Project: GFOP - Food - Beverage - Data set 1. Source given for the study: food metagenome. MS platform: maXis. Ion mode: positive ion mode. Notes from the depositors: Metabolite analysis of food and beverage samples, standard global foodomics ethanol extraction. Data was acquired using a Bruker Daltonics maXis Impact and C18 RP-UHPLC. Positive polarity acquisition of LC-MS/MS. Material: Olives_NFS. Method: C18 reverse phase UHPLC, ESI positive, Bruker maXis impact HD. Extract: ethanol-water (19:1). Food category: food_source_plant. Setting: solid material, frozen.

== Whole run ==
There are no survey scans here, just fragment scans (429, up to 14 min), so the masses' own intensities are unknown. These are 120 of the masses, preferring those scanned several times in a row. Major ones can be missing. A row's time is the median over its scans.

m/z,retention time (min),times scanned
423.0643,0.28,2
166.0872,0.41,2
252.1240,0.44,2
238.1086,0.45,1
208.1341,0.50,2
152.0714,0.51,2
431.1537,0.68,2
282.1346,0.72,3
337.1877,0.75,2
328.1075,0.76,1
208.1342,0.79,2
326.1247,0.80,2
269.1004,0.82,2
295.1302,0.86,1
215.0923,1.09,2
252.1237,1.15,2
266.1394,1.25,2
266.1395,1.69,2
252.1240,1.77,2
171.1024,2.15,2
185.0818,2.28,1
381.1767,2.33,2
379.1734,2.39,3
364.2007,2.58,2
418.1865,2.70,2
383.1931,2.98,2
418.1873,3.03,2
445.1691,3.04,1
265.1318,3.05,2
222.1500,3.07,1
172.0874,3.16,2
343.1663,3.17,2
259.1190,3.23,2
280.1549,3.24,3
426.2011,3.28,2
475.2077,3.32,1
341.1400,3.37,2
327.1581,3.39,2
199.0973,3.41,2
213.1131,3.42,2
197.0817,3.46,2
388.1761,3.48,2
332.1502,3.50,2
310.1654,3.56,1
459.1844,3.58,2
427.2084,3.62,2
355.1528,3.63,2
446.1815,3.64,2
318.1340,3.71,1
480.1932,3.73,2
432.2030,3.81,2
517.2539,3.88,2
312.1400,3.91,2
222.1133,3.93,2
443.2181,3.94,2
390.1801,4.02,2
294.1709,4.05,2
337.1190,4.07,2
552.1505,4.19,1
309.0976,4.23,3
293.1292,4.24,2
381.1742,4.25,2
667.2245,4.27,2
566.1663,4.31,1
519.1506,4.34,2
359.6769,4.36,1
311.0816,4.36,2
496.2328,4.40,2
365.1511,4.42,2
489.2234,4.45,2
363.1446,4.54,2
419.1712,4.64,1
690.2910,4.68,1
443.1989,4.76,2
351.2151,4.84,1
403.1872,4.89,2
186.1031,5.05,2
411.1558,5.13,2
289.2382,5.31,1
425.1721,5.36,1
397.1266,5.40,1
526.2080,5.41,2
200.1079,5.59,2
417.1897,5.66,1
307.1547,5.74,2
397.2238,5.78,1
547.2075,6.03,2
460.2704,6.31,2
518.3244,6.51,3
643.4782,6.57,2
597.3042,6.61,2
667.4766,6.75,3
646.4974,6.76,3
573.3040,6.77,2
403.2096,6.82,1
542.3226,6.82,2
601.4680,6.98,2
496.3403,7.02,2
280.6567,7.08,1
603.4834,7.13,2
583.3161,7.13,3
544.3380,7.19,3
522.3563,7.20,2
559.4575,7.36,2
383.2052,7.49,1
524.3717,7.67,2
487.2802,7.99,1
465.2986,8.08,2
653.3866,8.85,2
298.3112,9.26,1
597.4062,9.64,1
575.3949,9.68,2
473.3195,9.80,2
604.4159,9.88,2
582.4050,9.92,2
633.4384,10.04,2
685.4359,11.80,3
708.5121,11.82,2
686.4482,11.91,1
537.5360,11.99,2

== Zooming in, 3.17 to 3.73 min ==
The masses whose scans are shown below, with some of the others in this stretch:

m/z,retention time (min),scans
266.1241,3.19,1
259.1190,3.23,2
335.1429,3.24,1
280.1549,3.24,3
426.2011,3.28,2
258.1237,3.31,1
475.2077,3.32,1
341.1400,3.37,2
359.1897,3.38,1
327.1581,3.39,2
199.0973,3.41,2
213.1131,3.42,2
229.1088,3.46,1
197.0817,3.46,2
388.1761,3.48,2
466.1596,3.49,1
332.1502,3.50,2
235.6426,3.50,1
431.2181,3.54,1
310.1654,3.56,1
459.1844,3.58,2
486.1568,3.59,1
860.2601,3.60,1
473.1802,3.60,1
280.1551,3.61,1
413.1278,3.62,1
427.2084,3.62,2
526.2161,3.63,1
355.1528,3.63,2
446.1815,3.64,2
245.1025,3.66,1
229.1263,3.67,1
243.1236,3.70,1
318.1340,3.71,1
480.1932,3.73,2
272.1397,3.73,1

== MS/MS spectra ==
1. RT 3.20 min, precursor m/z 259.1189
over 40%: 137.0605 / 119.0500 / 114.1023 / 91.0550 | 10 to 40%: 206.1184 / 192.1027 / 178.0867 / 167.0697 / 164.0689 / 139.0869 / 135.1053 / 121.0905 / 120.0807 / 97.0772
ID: Low-mass fragments fit 120.0807 C8H10N+, 97.0772 C5H9N2+, 91.0550 C7H7+. Possible markers: 120.0807 (phenylalanine immonium), 91.0550 (benzyl or tropylium). Tentative formulas, best first: C13H15N4O2+, score 0.13.

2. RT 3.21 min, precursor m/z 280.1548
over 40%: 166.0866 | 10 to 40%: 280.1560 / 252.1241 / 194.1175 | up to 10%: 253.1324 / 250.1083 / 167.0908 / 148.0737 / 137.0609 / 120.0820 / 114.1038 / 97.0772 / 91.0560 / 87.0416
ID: Composition C15H22NO4+; not identified further.
Peak formulas, by exact mass: 120.0820 C8H10N+ | 166.0866 C9H12NO2+ | 250.1083 C13H16NO4+ (loss of C2H6) | 252.1241 C13H18NO4+ (loss of C2H4) | 280.1560 C15H22NO4+ precursor

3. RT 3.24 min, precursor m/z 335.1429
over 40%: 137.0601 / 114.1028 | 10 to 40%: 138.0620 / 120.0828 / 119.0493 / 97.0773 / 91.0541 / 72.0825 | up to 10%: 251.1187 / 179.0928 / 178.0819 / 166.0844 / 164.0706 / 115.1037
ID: Low-mass fragments fit 114.1028 C5H12N3+, 97.0773 C5H9N2+, 91.0541 C7H7+. Possible markers: 91.0541 (benzyl or tropylium).

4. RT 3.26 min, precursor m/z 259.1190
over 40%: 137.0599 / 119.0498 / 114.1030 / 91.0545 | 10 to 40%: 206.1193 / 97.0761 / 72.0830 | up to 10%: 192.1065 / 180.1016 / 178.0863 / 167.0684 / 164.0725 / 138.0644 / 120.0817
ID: Low-mass fragments fit 120.0817 C8H10N+, 97.0761 C5H9N2+, 91.0545 C7H7+. Possible markers: 91.0545 (benzyl or tropylium). Tentative formulas, best first: C13H15N4O2+, score 0.24.

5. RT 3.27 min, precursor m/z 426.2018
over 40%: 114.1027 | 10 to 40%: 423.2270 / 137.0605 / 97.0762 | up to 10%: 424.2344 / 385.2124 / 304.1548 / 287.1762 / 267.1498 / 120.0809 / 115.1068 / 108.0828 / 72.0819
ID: Low-mass fragments fit 120.0809 C8H10N+, 114.1027 C5H12N3+, 97.0762 C5H9N2+.

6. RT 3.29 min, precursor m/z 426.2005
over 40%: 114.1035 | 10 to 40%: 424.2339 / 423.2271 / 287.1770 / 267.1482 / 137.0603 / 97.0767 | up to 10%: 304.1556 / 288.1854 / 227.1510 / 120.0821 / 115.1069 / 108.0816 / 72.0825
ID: Low-mass fragments fit 120.0821 C8H10N+, 97.0767 C5H9N2+.

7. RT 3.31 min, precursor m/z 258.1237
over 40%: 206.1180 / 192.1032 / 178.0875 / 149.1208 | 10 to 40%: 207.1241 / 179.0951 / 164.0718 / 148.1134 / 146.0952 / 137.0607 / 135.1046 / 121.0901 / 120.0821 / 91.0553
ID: Low-mass fragments fit 148.1134 C10H14N+, 120.0821 C8H10N+, 91.0553 C7H7+. Possible markers: 120.0821 (phenylalanine immonium), 91.0553 (benzyl or tropylium). Tentative formulas, best first: C14H16N3O2+, score 0.20.

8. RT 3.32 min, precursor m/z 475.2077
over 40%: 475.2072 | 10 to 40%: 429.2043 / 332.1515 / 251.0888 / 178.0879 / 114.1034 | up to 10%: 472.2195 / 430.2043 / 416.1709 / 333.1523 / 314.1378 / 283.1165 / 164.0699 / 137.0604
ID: Losses from the precursor: CH2O2 to 429.2043.

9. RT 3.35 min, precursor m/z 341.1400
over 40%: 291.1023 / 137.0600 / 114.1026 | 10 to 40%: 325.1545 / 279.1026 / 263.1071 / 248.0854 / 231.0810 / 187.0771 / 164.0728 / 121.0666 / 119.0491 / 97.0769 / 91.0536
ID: Composition C20H21O5+; not identified further.
Peak formulas, by exact mass: 119.0491 C8H7O+ | 187.0771 C12H11O2+ | 231.0810 C17H11O+ | 248.0854 C17H12O2+• | 263.1071 C18H15O2+ (loss of C2H6O3) | 279.1026 C18H15O3+ (loss of C2H6O2) | 291.1023 C19H15O3+

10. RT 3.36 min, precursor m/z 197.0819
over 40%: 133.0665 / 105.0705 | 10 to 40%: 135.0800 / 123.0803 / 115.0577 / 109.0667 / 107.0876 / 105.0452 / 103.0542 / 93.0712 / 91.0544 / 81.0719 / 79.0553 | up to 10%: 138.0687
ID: C10H13O4+; most likely C10H12O4 as [M+H]+. No structure assigned. This scan alone may not settle the call.
Peak formulas, by exact mass: 79.0553 C6H7+ | 91.0544 C7H7+ | 93.0712 C7H9+ | 103.0542 C8H7+ (loss of C2H6O4) | 105.0705 C8H9+ (loss of C2H4O4) | 123.0803 C8H11O+ (loss of C2H2O3) | 133.0665 C9H9O+ (loss of CH2O2 + H2O)

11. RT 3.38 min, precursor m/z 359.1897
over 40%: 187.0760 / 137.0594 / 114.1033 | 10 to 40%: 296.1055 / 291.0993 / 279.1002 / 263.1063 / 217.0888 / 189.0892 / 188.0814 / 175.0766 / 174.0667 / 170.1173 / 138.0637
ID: Low-mass fragments fit 114.1033 C5H12N3+.

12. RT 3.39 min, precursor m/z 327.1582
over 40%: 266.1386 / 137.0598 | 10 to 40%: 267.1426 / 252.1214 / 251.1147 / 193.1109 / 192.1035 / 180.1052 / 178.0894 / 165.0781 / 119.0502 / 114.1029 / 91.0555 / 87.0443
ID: Low-mass fragments fit 114.1029 C5H12N3+, 91.0555 C7H7+, 87.0443 C4H7O2+. Possible markers: 91.0555 (benzyl or tropylium).

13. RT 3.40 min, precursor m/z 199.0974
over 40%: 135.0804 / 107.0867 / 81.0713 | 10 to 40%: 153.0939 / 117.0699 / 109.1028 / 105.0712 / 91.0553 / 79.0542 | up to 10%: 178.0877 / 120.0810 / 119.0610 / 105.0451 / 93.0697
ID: Tentative composition C10H15O4+. Another ion of the same compound would help confirm this.
Peak formulas, by exact mass: 79.0542 C6H7+ | 81.0713 C6H9+ | 91.0553 C7H7+ | 93.0697 C7H9+ | 105.0712 C8H9+ (loss of C2H6O4) | 107.0867 C8H11+ (loss of C2H4O4) | 109.1028 C8H13+ (loss of C2H2O4) | 117.0699 C9H9+ | 135.0804 C9H11O+ (loss of CH2O2 + H2O)

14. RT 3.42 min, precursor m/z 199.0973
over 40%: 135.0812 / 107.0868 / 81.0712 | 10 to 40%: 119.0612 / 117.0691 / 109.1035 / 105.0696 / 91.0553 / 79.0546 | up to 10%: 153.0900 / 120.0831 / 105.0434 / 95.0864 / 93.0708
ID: Tentative composition C10H15O4+. Another ion of the same compound would help confirm this.
Peak formulas, by exact mass: 79.0546 C6H7+ | 81.0712 C6H9+ | 91.0553 C7H7+ | 93.0708 C7H9+ | 95.0864 C7H11+ | 105.0696 C8H9+ (loss of C2H6O4) | 107.0868 C8H11+ (loss of C2H4O4) | 135.0812 C9H11O+ (loss of CH2O2 + H2O)

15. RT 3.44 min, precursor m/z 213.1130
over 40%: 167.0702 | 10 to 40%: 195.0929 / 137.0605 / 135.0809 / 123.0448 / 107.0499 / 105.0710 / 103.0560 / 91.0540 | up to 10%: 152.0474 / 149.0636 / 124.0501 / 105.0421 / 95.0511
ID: Tentative composition C11H17O4+. This spectrum alone may not be enough to confirm it.

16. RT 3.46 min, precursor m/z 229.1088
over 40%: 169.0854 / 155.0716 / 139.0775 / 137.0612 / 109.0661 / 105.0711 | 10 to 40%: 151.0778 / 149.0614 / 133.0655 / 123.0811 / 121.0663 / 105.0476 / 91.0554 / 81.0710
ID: C11H17O5+; most likely C11H16O5 as [M+H]+. No structure assigned.
Peak formulas, by exact mass: 81.0710 C6H9+ | 91.0554 C7H7+ | 105.0711 C8H9+ | 109.0661 C7H9O+ | 121.0663 C8H9O+ | 123.0811 C8H11O+ | 133.0655 C9H9O+ | 149.0614 C9H9O2+ | 155.0716 C8H11O3+ (loss of C3H6O2)

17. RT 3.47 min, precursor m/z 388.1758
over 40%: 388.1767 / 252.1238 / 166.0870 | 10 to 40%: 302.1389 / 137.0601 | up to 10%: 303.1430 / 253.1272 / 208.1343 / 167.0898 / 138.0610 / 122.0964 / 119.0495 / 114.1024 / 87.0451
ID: Tentative composition C21H26NO6+.
Peak formulas, by exact mass: 87.0451 C4H7O2+ | 119.0495 C8H7O+ | 122.0964 C8H12N+ | 166.0870 C9H12NO2+ | 208.1343 C12H18NO2+ | 252.1238 C13H18NO4+ | 388.1767 C21H26NO6+ precursor

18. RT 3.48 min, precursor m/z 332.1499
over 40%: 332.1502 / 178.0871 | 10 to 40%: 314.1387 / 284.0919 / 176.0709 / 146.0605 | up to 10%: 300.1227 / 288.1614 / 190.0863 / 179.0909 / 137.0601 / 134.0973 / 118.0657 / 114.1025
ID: C18H22NO5+; most likely C18H21NO5 as [M+H]+. No structure assigned.
Peak formulas, by exact mass: 118.0657 C8H8N+ | 134.0973 C9H12N+ | 146.0605 C9H8NO+ | 176.0709 C10H10NO2+ | 178.0871 C10H12NO2+ | 288.1614 C17H22NO3+ (loss of CO2) | 332.1502 C18H22NO5+ precursor

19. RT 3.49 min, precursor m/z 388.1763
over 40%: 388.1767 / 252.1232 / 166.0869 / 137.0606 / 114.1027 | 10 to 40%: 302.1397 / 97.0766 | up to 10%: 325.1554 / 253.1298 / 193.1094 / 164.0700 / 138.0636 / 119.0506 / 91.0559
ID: Low-mass fragments fit 114.1027 C5H12N3+, 97.0766 C5H9N2+.

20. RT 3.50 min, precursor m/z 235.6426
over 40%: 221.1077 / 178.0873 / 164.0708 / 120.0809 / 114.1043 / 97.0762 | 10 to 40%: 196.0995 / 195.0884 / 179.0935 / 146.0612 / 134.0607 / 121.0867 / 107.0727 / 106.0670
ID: Unknown.

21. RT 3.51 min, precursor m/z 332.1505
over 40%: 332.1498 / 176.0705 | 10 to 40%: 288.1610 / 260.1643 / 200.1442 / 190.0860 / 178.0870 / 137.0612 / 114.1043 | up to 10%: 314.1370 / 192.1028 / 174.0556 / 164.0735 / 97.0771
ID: C18H22NO5+; most likely C18H21NO5 as [M+H]+. No structure assigned.
Peak formulas, by exact mass: 174.0556 C10H8NO2+ | 178.0870 C10H12NO2+ | 192.1028 C11H14NO2+ | 200.1442 C14H18N+ | 288.1610 C17H22NO3+ (loss of CO2) | 332.1498 C18H22NO5+ precursor

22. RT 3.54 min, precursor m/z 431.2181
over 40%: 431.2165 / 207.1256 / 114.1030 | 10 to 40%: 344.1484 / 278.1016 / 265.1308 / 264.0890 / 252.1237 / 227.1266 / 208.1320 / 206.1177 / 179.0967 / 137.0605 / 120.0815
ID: Low-mass fragments fit 120.0815 C8H10N+, 114.1030 C5H12N3+. Possible markers: 120.0815 (phenylalanine immonium).

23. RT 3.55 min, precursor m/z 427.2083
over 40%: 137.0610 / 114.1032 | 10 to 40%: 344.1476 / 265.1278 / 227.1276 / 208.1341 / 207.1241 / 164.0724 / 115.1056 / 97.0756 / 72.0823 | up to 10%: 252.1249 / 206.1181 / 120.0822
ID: Low-mass fragments fit 120.0822 C8H10N+, 114.1032 C5H12N3+. Tentative formulas, best first: C19H28N6NaO4+, score 0.31.

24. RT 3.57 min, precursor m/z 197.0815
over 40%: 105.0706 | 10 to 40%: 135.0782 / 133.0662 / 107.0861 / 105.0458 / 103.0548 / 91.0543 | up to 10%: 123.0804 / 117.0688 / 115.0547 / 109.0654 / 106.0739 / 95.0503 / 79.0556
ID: Composition C10H13O4+; not identified further.
Peak formulas, by exact mass: 79.0556 C6H7+ | 91.0543 C7H7+ | 95.0503 C6H7O+ | 103.0548 C8H7+ (loss of C2H6O4) | 105.0706 C8H9+ (loss of C2H4O4) | 107.0861 C8H11+ (loss of C2H2O4) | 109.0654 C7H9O+ (loss of C3H4O3) | 115.0547 C9H7+ | 123.0804 C8H11O+ (loss of C2H2O3) | 133.0662 C9H9O+ (loss of CH2O2 + H2O)

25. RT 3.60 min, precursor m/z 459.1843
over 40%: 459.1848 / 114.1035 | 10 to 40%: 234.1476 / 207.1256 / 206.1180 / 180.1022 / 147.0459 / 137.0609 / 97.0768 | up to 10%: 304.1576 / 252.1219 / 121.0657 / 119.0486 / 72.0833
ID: Tentative composition C19H32NaO11+. This scan alone may not settle the call.

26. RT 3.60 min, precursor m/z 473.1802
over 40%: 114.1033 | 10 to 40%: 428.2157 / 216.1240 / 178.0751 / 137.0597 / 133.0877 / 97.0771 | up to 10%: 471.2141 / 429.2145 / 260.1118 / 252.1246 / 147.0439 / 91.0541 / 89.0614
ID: Low-mass fragments fit 114.1033 C5H12N3+, 97.0771 C5H9N2+, 91.0541 C7H7+.

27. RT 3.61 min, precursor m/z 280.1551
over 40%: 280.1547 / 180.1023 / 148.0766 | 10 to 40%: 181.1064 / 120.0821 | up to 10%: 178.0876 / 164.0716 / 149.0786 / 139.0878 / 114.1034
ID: Composition C15H22NO4+; not identified further.
Peak formulas, by exact mass: 120.0821 C8H10N+ | 148.0766 C9H10NO+ | 164.0716 C9H10NO2+ | 178.0876 C10H12NO2+ | 180.1023 C10H14NO2+ | 280.1547 C15H22NO4+ precursor

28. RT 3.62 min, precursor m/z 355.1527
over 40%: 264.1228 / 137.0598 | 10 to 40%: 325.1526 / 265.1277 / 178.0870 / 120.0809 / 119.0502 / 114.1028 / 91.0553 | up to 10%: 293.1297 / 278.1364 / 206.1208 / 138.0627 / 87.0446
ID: Low-mass fragments fit 120.0809 C8H10N+, 114.1028 C5H12N3+, 91.0553 C7H7+, 87.0446 C4H7O2+. Possible markers: 91.0553 (benzyl or tropylium).

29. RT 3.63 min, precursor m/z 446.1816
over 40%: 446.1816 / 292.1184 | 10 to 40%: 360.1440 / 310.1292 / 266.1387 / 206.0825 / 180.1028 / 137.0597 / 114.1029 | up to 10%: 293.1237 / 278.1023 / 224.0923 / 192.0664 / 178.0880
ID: Tentative composition C23H28NO8+. This scan alone may not settle the call.
Ranked candidates: 22% O=C(C=Cc1ccc(OC2OC(CO)C(O)C(O)C2O)cc1)NCCc1ccc(O)cc1 as [M+H]+ | 20% O=C(C=Cc1ccc(O)cc1)NCCc1ccc(OC2OC(CO)C(O)C(O)C2O)cc1 as [M+H]+ | 4% O=C(C=Cc1ccc(O)cc1)OC1C(O)C(CO)OC2OCC(c3ccccc3)OC21 as [M+NH4]+ | 54% something else
Peak formulas, by exact mass: 178.0880 C10H12NO2+ | 180.1028 C10H14NO2+ | 192.0664 C10H10NO3+ | 206.0825 C11H12NO3+ | 224.0923 C11H14NO4+ | 292.1184 C15H18NO5+ | 310.1292 C15H20NO6+ | 446.1816 C23H28NO8+ precursor

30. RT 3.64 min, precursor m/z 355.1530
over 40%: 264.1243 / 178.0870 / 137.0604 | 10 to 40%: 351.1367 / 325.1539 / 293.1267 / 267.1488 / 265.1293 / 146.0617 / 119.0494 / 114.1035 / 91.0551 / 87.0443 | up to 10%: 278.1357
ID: Low-mass fragments fit 91.0551 C7H7+, 87.0443 C4H7O2+. Possible markers: 91.0551 (benzyl or tropylium).

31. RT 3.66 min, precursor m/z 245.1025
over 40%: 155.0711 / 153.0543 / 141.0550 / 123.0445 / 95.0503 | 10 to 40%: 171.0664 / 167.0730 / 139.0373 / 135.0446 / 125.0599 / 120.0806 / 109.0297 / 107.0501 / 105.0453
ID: Tentative formulas, best first: C11H17O6+, score 0.54. If right, neutral C11H16O6, [M+H]+. Assuming C11H17O6+: assigned ions: 171.0664 C8H11O4+, 155.0711 C8H11O3+, 141.0550 C7H9O3+, 135.0446 C8H7O2+, 125.0599 C7H9O2+, 123.0445 C7H7O2+, 109.0297 C6H5O2+, 107.0501 C7H7O+, 95.0503 C6H7O+.

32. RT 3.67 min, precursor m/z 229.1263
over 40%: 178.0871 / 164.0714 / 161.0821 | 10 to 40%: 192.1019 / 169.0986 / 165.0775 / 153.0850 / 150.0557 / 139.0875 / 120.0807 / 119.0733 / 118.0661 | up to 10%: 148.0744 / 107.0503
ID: Unassigned.

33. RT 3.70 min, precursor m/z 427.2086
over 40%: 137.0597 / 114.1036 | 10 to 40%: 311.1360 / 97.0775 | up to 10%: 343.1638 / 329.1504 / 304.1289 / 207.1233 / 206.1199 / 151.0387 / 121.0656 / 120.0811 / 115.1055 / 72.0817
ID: Low-mass fragments fit 121.0656 C8H9O+, 120.0811 C8H10N+, 72.0817 C4H10N+.

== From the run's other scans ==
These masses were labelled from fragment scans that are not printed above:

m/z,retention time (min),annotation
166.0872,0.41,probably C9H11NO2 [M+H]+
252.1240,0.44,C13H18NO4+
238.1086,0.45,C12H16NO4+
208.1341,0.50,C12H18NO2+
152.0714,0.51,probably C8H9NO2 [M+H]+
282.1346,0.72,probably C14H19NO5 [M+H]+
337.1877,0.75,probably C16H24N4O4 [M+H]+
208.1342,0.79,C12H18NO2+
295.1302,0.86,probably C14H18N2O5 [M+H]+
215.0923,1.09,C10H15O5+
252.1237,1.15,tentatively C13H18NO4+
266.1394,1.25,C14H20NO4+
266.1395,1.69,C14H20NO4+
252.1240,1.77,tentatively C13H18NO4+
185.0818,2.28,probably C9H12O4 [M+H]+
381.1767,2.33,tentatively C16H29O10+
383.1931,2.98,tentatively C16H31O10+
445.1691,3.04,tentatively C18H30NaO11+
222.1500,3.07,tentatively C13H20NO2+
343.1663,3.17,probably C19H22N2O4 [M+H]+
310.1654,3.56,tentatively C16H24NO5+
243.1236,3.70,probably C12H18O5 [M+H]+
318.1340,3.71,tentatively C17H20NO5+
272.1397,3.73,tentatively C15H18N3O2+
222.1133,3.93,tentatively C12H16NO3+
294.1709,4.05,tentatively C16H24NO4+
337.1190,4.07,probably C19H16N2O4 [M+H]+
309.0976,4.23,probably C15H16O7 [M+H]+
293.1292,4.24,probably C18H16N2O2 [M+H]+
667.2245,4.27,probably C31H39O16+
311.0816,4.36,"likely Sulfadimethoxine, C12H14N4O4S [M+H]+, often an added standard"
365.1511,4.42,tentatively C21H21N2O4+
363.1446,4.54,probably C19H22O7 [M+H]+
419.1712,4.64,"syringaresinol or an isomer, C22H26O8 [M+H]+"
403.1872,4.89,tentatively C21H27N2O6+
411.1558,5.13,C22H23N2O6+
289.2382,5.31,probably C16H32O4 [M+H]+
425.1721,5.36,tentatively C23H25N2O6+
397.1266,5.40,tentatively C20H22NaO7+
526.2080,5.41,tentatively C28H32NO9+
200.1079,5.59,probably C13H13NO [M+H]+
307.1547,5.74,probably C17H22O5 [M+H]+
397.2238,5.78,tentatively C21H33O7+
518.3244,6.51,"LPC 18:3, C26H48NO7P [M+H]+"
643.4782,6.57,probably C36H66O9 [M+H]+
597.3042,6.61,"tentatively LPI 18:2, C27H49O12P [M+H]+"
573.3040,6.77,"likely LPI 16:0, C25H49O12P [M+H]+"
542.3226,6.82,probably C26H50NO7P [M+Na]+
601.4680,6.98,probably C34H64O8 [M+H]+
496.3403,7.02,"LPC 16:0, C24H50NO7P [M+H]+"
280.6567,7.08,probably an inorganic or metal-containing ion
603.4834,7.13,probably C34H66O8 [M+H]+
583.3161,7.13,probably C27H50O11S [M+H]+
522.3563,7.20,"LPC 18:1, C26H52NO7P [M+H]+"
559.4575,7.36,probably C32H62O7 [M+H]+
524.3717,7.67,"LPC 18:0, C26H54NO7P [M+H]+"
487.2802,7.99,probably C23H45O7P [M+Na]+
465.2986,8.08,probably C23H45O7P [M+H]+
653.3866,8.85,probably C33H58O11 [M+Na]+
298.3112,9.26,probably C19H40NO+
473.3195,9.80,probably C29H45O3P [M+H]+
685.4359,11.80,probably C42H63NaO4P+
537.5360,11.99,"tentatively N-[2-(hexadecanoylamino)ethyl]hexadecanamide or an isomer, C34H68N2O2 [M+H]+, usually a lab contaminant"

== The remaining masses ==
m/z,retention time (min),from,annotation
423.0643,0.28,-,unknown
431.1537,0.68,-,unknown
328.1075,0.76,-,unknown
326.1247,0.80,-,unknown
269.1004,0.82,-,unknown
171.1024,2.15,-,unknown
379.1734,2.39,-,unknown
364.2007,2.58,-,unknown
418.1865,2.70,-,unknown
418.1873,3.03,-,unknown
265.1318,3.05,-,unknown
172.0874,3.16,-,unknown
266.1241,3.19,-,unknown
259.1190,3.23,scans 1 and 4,unknown
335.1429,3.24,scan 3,unknown
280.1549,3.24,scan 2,C15H22NO4+
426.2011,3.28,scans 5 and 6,unknown
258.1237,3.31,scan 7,unknown
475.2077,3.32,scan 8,unknown
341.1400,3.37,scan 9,C20H21O5+
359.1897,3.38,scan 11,unknown
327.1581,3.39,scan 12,unknown
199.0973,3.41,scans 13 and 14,tentatively C10H15O4+
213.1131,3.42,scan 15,tentatively C11H17O4+
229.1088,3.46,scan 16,probably C11H16O5 [M+H]+
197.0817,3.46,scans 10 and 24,probably C10H12O4 [M+H]+
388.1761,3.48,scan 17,tentatively C21H26NO6+
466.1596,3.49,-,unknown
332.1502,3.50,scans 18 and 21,probably C18H21NO5 [M+H]+
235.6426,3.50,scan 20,unknown
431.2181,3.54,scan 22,unknown
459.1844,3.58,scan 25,tentatively C19H32NaO11+
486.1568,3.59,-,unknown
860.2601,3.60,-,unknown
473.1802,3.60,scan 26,unknown
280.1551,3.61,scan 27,C15H22NO4+
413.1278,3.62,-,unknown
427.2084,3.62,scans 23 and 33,unknown
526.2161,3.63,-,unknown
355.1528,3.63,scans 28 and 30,unknown
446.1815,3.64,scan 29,tentatively C23H28NO8+
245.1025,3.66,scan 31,unknown
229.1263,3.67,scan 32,unknown
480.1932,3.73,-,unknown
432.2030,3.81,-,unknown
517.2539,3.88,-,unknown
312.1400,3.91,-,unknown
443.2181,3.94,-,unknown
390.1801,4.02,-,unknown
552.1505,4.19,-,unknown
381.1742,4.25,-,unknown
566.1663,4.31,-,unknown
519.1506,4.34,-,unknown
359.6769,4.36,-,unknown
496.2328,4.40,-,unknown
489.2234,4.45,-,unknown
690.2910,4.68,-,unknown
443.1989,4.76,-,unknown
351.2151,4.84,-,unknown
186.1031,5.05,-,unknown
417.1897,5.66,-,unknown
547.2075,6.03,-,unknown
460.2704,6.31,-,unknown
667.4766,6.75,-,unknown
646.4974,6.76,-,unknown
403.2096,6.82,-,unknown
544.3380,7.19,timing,probably [M+Na]+ of the molecule that gives 522.3563 (LPC 18:1)
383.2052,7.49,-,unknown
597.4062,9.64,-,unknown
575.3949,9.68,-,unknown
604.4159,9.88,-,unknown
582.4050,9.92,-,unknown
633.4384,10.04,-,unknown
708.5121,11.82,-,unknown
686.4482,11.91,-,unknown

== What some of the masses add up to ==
- At 7.20 min, 2 masses probably come from one molecule, LPC 18:1 (C26H52NO7P): 522.3563 [M+H]+ and 544.3380 [M+Na]+.